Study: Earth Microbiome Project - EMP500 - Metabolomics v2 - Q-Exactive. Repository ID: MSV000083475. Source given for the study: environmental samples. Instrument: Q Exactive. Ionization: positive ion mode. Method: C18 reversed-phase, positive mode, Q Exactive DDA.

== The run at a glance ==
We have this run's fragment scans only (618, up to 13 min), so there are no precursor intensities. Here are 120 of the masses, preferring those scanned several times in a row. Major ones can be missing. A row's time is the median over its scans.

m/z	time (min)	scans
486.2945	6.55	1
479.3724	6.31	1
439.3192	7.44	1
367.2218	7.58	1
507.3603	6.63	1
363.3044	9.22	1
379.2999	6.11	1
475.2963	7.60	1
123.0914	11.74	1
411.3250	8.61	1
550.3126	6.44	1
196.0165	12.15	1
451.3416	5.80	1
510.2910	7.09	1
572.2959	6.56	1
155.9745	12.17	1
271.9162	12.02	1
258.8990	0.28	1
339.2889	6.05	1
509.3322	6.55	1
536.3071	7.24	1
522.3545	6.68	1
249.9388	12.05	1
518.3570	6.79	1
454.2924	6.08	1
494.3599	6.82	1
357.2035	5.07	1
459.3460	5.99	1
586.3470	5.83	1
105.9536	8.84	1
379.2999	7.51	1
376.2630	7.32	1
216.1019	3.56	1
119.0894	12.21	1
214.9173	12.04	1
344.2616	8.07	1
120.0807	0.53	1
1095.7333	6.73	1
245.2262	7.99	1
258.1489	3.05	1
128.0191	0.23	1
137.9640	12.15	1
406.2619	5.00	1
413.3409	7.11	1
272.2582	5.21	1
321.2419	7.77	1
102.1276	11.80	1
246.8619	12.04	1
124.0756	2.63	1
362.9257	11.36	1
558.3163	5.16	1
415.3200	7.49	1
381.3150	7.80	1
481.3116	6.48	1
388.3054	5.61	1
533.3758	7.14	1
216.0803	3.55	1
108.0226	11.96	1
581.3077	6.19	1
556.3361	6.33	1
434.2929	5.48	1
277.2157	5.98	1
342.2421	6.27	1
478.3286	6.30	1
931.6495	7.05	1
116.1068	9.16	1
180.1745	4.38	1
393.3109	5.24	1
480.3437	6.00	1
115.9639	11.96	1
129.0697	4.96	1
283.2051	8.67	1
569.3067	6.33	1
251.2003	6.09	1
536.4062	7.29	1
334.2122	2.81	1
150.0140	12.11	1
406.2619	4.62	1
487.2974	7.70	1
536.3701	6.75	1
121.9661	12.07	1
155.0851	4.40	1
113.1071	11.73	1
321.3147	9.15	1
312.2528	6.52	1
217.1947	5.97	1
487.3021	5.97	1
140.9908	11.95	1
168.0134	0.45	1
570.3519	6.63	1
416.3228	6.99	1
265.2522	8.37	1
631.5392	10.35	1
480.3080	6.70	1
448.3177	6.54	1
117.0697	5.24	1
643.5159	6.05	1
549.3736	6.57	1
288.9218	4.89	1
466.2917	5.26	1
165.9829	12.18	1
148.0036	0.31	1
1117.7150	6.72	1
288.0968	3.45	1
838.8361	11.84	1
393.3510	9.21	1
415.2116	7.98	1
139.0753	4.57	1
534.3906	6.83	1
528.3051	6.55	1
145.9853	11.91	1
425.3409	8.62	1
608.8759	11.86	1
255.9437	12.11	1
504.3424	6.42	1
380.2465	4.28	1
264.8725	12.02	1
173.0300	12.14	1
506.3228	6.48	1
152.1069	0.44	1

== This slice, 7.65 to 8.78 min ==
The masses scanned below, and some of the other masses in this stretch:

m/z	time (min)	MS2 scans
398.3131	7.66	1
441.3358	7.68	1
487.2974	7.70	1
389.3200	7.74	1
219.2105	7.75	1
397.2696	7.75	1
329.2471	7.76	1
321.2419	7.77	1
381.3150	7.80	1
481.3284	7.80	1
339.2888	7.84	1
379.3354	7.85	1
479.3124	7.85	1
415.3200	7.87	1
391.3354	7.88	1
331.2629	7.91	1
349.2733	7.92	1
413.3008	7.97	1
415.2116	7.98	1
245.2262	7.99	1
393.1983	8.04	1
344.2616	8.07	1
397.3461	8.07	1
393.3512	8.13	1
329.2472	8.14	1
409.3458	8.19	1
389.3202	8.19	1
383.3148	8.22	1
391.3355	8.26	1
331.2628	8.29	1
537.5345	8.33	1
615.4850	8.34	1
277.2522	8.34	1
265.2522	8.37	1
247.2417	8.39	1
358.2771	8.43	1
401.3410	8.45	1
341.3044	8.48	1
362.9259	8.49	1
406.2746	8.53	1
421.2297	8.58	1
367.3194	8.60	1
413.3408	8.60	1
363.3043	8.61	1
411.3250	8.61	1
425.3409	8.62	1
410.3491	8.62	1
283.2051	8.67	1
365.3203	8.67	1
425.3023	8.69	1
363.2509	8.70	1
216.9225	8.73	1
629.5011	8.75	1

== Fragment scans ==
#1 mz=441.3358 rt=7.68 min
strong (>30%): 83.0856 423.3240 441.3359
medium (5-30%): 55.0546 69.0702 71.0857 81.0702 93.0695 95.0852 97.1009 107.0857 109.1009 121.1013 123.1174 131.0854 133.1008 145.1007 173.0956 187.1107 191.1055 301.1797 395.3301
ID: The ion is C29H45O3+. Class: Steroids and steroid derivatives.
Possible structures for C29H44O3 [M+H]+ (probability): CCC(C=CC(C)C1CCC2=C3C(=O)C4OC45CC(O)CCC5(C)C3CCC21C)C(C)C: 0.10; not listed: 0.90

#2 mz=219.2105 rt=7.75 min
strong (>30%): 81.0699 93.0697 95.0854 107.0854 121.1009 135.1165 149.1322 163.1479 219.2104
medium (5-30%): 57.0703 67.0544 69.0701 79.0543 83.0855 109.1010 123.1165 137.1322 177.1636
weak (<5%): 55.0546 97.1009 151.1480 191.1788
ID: Fragment formulas: 135.1165 C10H15+, 121.1009 C9H13+. The ion is C16H27+.

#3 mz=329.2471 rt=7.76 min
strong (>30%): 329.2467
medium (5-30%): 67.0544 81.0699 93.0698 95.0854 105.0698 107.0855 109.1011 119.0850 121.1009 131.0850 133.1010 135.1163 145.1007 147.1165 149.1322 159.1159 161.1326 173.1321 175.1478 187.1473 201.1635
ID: Peaks explained: 161.1326 C12H17+, 121.1009 C9H13+, 119.0850 C9H11+, 107.0855 C8H11+, 95.0854 C7H11+, 81.0699 C6H9+. The ion is C22H33O2+. Class: Fatty Acyls.

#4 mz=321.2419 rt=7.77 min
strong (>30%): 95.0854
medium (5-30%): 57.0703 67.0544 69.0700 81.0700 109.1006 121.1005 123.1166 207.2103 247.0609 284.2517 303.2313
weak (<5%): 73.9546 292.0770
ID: Fragment formulas: 303.2313 C20H31O2+, 207.2103 C15H27+, 123.1166 C9H15+, 109.1006 C8H13+, 95.0854 C7H11+, 81.0700 C6H9+. The ion is C20H33O3+.

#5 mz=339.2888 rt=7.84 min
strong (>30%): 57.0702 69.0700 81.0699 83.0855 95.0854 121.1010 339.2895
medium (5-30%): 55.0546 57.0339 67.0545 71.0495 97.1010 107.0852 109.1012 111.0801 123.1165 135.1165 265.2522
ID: Fragment formulas: 95.0854 C7H11+, 83.0855 C6H11+, 81.0699 C6H9+, 69.0700 C5H9+. Likely formula C21H40O4 ([M+H-H2O]+, ion C21H39O3+). Class: Glycerolipids.

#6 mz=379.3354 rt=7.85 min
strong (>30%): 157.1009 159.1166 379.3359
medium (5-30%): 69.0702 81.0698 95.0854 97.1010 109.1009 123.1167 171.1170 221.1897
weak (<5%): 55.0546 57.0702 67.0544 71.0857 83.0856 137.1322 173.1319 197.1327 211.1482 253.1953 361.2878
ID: Fragment formulas: 159.1166 C12H15+, 157.1009 C12H13+, 95.0854 C7H11+. The ion is C28H43+.
Possible structures (probability): Cc1c2c(cc3c1CCC1(C)C3CCC1C(C)CCC(C)C(C)C)CC(O)CC2 as [M+H-H2O]+: 0.11; CC(C)C(C)CCC(C)C1CCC2C3=C(CCC21C)C1(C)CCC(O)CC1=CC3O as [M+H-2H2O]+ (in silico): 0.05; not listed: 0.84

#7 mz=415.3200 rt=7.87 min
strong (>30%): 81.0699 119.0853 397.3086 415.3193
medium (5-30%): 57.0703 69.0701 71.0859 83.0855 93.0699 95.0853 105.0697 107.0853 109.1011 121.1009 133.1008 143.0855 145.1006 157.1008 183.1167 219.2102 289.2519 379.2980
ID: Fragment formulas: 397.3086 C27H41O2+, 119.0853 C9H11+, 81.0699 C6H9+. Level 3: related to the [M+H-H2O]+ ion of cholestan-6-oxo-3,5-diol (LMST01010126), CC(C)CCCC(C)C1CCC2C3CC(=O)C4(O)CC(O)CCC4(C)C3CCC12C, with +O -H2 (+13.9793 Da). That gives C27H43O3+. Treat the relationship as a lead only.

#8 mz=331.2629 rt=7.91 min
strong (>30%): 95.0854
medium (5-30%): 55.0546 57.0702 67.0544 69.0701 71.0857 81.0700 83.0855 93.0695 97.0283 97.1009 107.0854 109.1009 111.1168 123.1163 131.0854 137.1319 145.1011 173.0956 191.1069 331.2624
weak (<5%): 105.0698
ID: Assigned product ions: 95.0854 C7H11+, 69.0701 C5H9+. The ion is C22H35O2+.

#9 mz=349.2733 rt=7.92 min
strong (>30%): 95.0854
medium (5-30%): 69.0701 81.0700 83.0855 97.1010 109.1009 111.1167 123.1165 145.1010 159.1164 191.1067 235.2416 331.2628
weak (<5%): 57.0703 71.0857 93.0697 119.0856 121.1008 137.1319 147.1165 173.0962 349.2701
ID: Peaks explained: 331.2628 C22H35O2+, 109.1009 C8H13+, 95.0854 C7H11+, 69.0701 C5H9+. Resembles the [M+H-H2O]+ spectrum of FA 20:2;O (m/z 307.2632); the precursor differs by +C2H2O. Ion formula C22H37O3+. The scaffold is a hypothesis.

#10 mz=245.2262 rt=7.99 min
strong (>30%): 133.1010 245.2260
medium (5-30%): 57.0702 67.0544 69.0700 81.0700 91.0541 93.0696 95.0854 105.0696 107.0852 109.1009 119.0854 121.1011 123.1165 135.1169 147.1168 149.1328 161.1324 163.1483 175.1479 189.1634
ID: Assigned product ions: 161.1324 C12H17+, 133.1010 C10H13+. The ion is C18H29+.

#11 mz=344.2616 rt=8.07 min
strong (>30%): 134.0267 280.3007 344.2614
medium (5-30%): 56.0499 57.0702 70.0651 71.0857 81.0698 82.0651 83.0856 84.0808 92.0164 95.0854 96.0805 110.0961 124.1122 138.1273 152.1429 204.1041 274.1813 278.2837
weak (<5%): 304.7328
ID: Fragments with one fitting formula: 124.1122 C8H14N+, 110.0961 C7H12N+, 84.0808 C5H10N+, 82.0651 C5H8N+, 56.0499 C3H6N+. Commonly read as 84.0808 (lysine or pipecolate immonium), though other structures fit. No confident formula. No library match.

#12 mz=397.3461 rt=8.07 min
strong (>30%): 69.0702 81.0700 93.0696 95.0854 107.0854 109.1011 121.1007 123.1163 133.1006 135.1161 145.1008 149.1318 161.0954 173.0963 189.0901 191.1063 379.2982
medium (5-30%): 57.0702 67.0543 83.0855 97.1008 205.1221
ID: Fragments: 173.0963 C12H13O+, 95.0854 C7H11+. The ion is C28H45O+.
Possible structures for C28H44O [M+H]+ (probability): ergosta-5,7,24(28)-trien-3beta-ol, C=C(CCC(C)C1CCC2C3=CC=C4CC(O)CCC4(C)C3CCC21C)C(C)C: 0.18; Vitamin D2, C=C1CCC(O)CC1=CC=C1CCCC2(C)C1CCC2C(C)C=CC(C)C(C)C: 0.13; not listed: 0.69

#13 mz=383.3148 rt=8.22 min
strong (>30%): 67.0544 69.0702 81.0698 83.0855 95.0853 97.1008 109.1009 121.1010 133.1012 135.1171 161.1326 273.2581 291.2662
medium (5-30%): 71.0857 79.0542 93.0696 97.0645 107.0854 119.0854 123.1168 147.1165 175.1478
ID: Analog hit: MG 18:1 | [M+H]+ | delta +26.0157 | +C2H2. Ion C23H43O4+, neutral C23H42O4. Suggests C2H2 more (two carbons and a double bond). Treat the relationship as a lead only.

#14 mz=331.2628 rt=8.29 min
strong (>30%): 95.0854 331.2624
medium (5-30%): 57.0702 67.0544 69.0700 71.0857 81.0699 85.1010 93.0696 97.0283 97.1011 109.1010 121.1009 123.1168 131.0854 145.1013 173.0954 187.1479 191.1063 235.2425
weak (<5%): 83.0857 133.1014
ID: Peaks explained: 123.1168 C9H15+, 95.0854 C7H11+, 69.0700 C5H9+. The ion is C22H35O2+.

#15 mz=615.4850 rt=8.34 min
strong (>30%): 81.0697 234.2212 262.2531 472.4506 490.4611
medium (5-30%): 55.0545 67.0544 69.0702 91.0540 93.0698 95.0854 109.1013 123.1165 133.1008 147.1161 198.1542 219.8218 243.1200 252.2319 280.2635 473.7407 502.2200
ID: Fragments with one fitting formula: 95.0854 C7H11+, 91.0540 C7H7+, 81.0697 C6H9+, 67.0544 C5H7+, 55.0545 C4H7+. Commonly read as 91.0540 (benzyl or tropylium), though other structures fit. Formula candidates: C34H68N2O5P+ 0.16. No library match.

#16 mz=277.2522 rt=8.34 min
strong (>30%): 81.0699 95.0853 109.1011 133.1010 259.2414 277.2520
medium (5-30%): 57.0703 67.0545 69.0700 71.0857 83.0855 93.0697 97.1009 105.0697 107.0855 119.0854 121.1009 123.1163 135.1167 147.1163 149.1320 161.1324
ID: Fragments: 259.2414 C19H31+, 81.0699 C6H9+. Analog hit: FA 18:1 | [M+H-H2O]+ | delta +12.0000 | +C. Ion formula C19H33O+. The formula is firmer than the structure.

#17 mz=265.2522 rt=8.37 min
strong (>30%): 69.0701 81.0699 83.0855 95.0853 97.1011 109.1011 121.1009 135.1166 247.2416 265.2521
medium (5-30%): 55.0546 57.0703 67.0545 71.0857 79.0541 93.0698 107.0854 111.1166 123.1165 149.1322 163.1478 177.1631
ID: Neutral losses: H2O (water) to 247.2416. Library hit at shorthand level: FA 18:1 | C18H34O2 | [M+H-H2O]+.

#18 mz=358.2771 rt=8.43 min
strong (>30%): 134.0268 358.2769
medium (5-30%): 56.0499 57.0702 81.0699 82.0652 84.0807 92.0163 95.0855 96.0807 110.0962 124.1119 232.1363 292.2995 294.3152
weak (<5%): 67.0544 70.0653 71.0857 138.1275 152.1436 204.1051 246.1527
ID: Peaks explained: 294.3152 C20H40N+, 292.2995 C20H38N+, 134.0268 C4H8NO2S+, 82.0652 C5H8N+. Best formula C20H39NO2S as [M+H]+; not identified further.

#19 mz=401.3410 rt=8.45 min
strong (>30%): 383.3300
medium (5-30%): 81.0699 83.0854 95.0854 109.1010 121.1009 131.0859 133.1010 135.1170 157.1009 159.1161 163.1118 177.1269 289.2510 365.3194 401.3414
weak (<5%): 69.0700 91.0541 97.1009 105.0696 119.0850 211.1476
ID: Assigned ions: 383.3300 C27H43O+, 365.3194 C27H41+, 157.1009 C12H13+, 133.1010 C10H13+, 109.1010 C8H13+, 95.0854 C7H11+. The ion is C27H45O2+. Class: Steroids and steroid derivatives.

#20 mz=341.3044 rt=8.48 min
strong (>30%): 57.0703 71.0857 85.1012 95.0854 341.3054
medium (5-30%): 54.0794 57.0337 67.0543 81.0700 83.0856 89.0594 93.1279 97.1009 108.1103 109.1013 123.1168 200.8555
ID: Fragments: 95.0854 C7H11+, 85.1012 C6H13+, 81.0700 C6H9+, 71.0857 C5H11+, 57.0703 C4H9+, 57.0337 C3H5O+. The ion is C21H41O3+.

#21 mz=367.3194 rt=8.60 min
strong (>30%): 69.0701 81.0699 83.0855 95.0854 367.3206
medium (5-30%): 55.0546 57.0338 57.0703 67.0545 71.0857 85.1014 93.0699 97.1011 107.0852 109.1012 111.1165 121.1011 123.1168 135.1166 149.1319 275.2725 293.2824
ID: Assigned ions: 97.1011 C7H13+, 95.0854 C7H11+, 83.0855 C6H11+, 81.0699 C6H9+, 69.0701 C5H9+, 57.0703 C4H9+. Lipid MG 20:1 (C23H44O4, [M+H-H2O]+); chains and positions are not fixed.

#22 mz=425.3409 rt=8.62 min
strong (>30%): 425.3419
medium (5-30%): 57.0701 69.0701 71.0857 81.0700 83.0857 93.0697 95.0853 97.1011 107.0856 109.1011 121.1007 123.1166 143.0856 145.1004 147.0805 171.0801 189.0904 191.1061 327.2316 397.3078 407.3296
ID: Assigned ions: 407.3296 C29H43O+, 189.0904 C12H13O2+. The ion is C29H45O2+.

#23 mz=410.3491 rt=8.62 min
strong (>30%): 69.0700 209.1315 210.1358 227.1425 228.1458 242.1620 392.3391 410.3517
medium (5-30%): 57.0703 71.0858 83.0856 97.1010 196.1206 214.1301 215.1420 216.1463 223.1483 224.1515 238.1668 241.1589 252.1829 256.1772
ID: Mass differences fit H2O to 392.3391. Tentative composition C29H45O+. What was isolated is the M+1 isotope of that ion.

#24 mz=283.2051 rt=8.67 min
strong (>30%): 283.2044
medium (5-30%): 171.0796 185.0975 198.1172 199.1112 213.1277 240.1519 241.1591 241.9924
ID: Peaks explained: 241.1591 C17H21O+, 213.1277 C15H17O+, 199.1112 C14H15O+, 171.0796 C12H11O+. The ion is C20H27O+.

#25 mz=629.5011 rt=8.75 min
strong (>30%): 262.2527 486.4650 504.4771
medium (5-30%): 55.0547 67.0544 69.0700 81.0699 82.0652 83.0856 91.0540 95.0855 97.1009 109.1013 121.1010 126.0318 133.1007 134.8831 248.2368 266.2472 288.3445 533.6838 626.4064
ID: Fragments with one fitting formula: 121.1010 C9H13+, 95.0855 C7H11+, 91.0540 C7H7+, 81.0699 C6H9+, 67.0544 C5H7+. No confident formula. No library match.

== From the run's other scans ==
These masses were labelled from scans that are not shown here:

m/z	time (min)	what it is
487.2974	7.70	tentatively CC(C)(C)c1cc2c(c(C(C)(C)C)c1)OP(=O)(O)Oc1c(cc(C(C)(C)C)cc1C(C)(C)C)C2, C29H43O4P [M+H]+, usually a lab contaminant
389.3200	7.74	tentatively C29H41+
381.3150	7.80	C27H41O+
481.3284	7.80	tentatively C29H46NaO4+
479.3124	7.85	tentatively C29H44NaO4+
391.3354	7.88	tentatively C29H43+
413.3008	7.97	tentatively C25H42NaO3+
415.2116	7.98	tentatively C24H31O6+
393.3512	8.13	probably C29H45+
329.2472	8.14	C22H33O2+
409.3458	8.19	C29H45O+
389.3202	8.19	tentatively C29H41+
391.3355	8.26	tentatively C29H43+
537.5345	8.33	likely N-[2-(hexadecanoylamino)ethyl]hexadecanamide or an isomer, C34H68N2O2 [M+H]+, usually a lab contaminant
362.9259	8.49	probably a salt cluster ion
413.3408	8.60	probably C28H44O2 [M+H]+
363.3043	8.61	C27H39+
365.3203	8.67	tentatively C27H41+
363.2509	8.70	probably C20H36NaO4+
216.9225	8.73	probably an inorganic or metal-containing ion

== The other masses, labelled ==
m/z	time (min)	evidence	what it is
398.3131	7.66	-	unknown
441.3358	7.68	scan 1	C29H45O3+
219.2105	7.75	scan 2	C16H27+
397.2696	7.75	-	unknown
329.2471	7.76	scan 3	C22H33O2+
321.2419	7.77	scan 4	C20H33O3+
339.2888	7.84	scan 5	probably C21H40O4 [M+H-H2O]+
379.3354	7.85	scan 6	C28H43+
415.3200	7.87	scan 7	C27H43O3+
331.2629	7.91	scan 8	C22H35O2+
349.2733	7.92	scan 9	C22H37O3+
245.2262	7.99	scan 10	C18H29+
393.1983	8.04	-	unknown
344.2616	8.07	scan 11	unknown
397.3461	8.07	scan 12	C28H45O+
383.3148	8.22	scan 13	probably C23H42O4 [M+H]+
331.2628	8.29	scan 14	C22H35O2+
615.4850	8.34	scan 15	unknown
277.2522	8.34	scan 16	C19H33O+
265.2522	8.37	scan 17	putatively FA 18:1, C18H34O2 [M+H-H2O]+
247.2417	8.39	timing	probably [M+H-2H2O]+ of the molecule that gives 265.2522 (putatively FA 18:1)
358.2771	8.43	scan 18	probably C20H39NO2S [M+H]+
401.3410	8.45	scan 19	C27H45O2+
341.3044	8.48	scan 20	C21H41O3+
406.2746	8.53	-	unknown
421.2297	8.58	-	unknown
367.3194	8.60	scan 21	MG 20:1, C23H44O4 [M+H-H2O]+
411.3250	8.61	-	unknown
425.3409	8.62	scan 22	C29H45O2+
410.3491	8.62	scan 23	perhaps an isotope peak of C29H45O+
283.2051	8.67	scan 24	C20H27O+
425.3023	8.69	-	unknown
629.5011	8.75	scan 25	unknown

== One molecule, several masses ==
- At 8.37 min, 2 masses probably come from one molecule, putatively FA 18:1 (C18H34O2): 265.2522 [M+H-H2O]+ and 247.2417 [M+H-2H2O]+.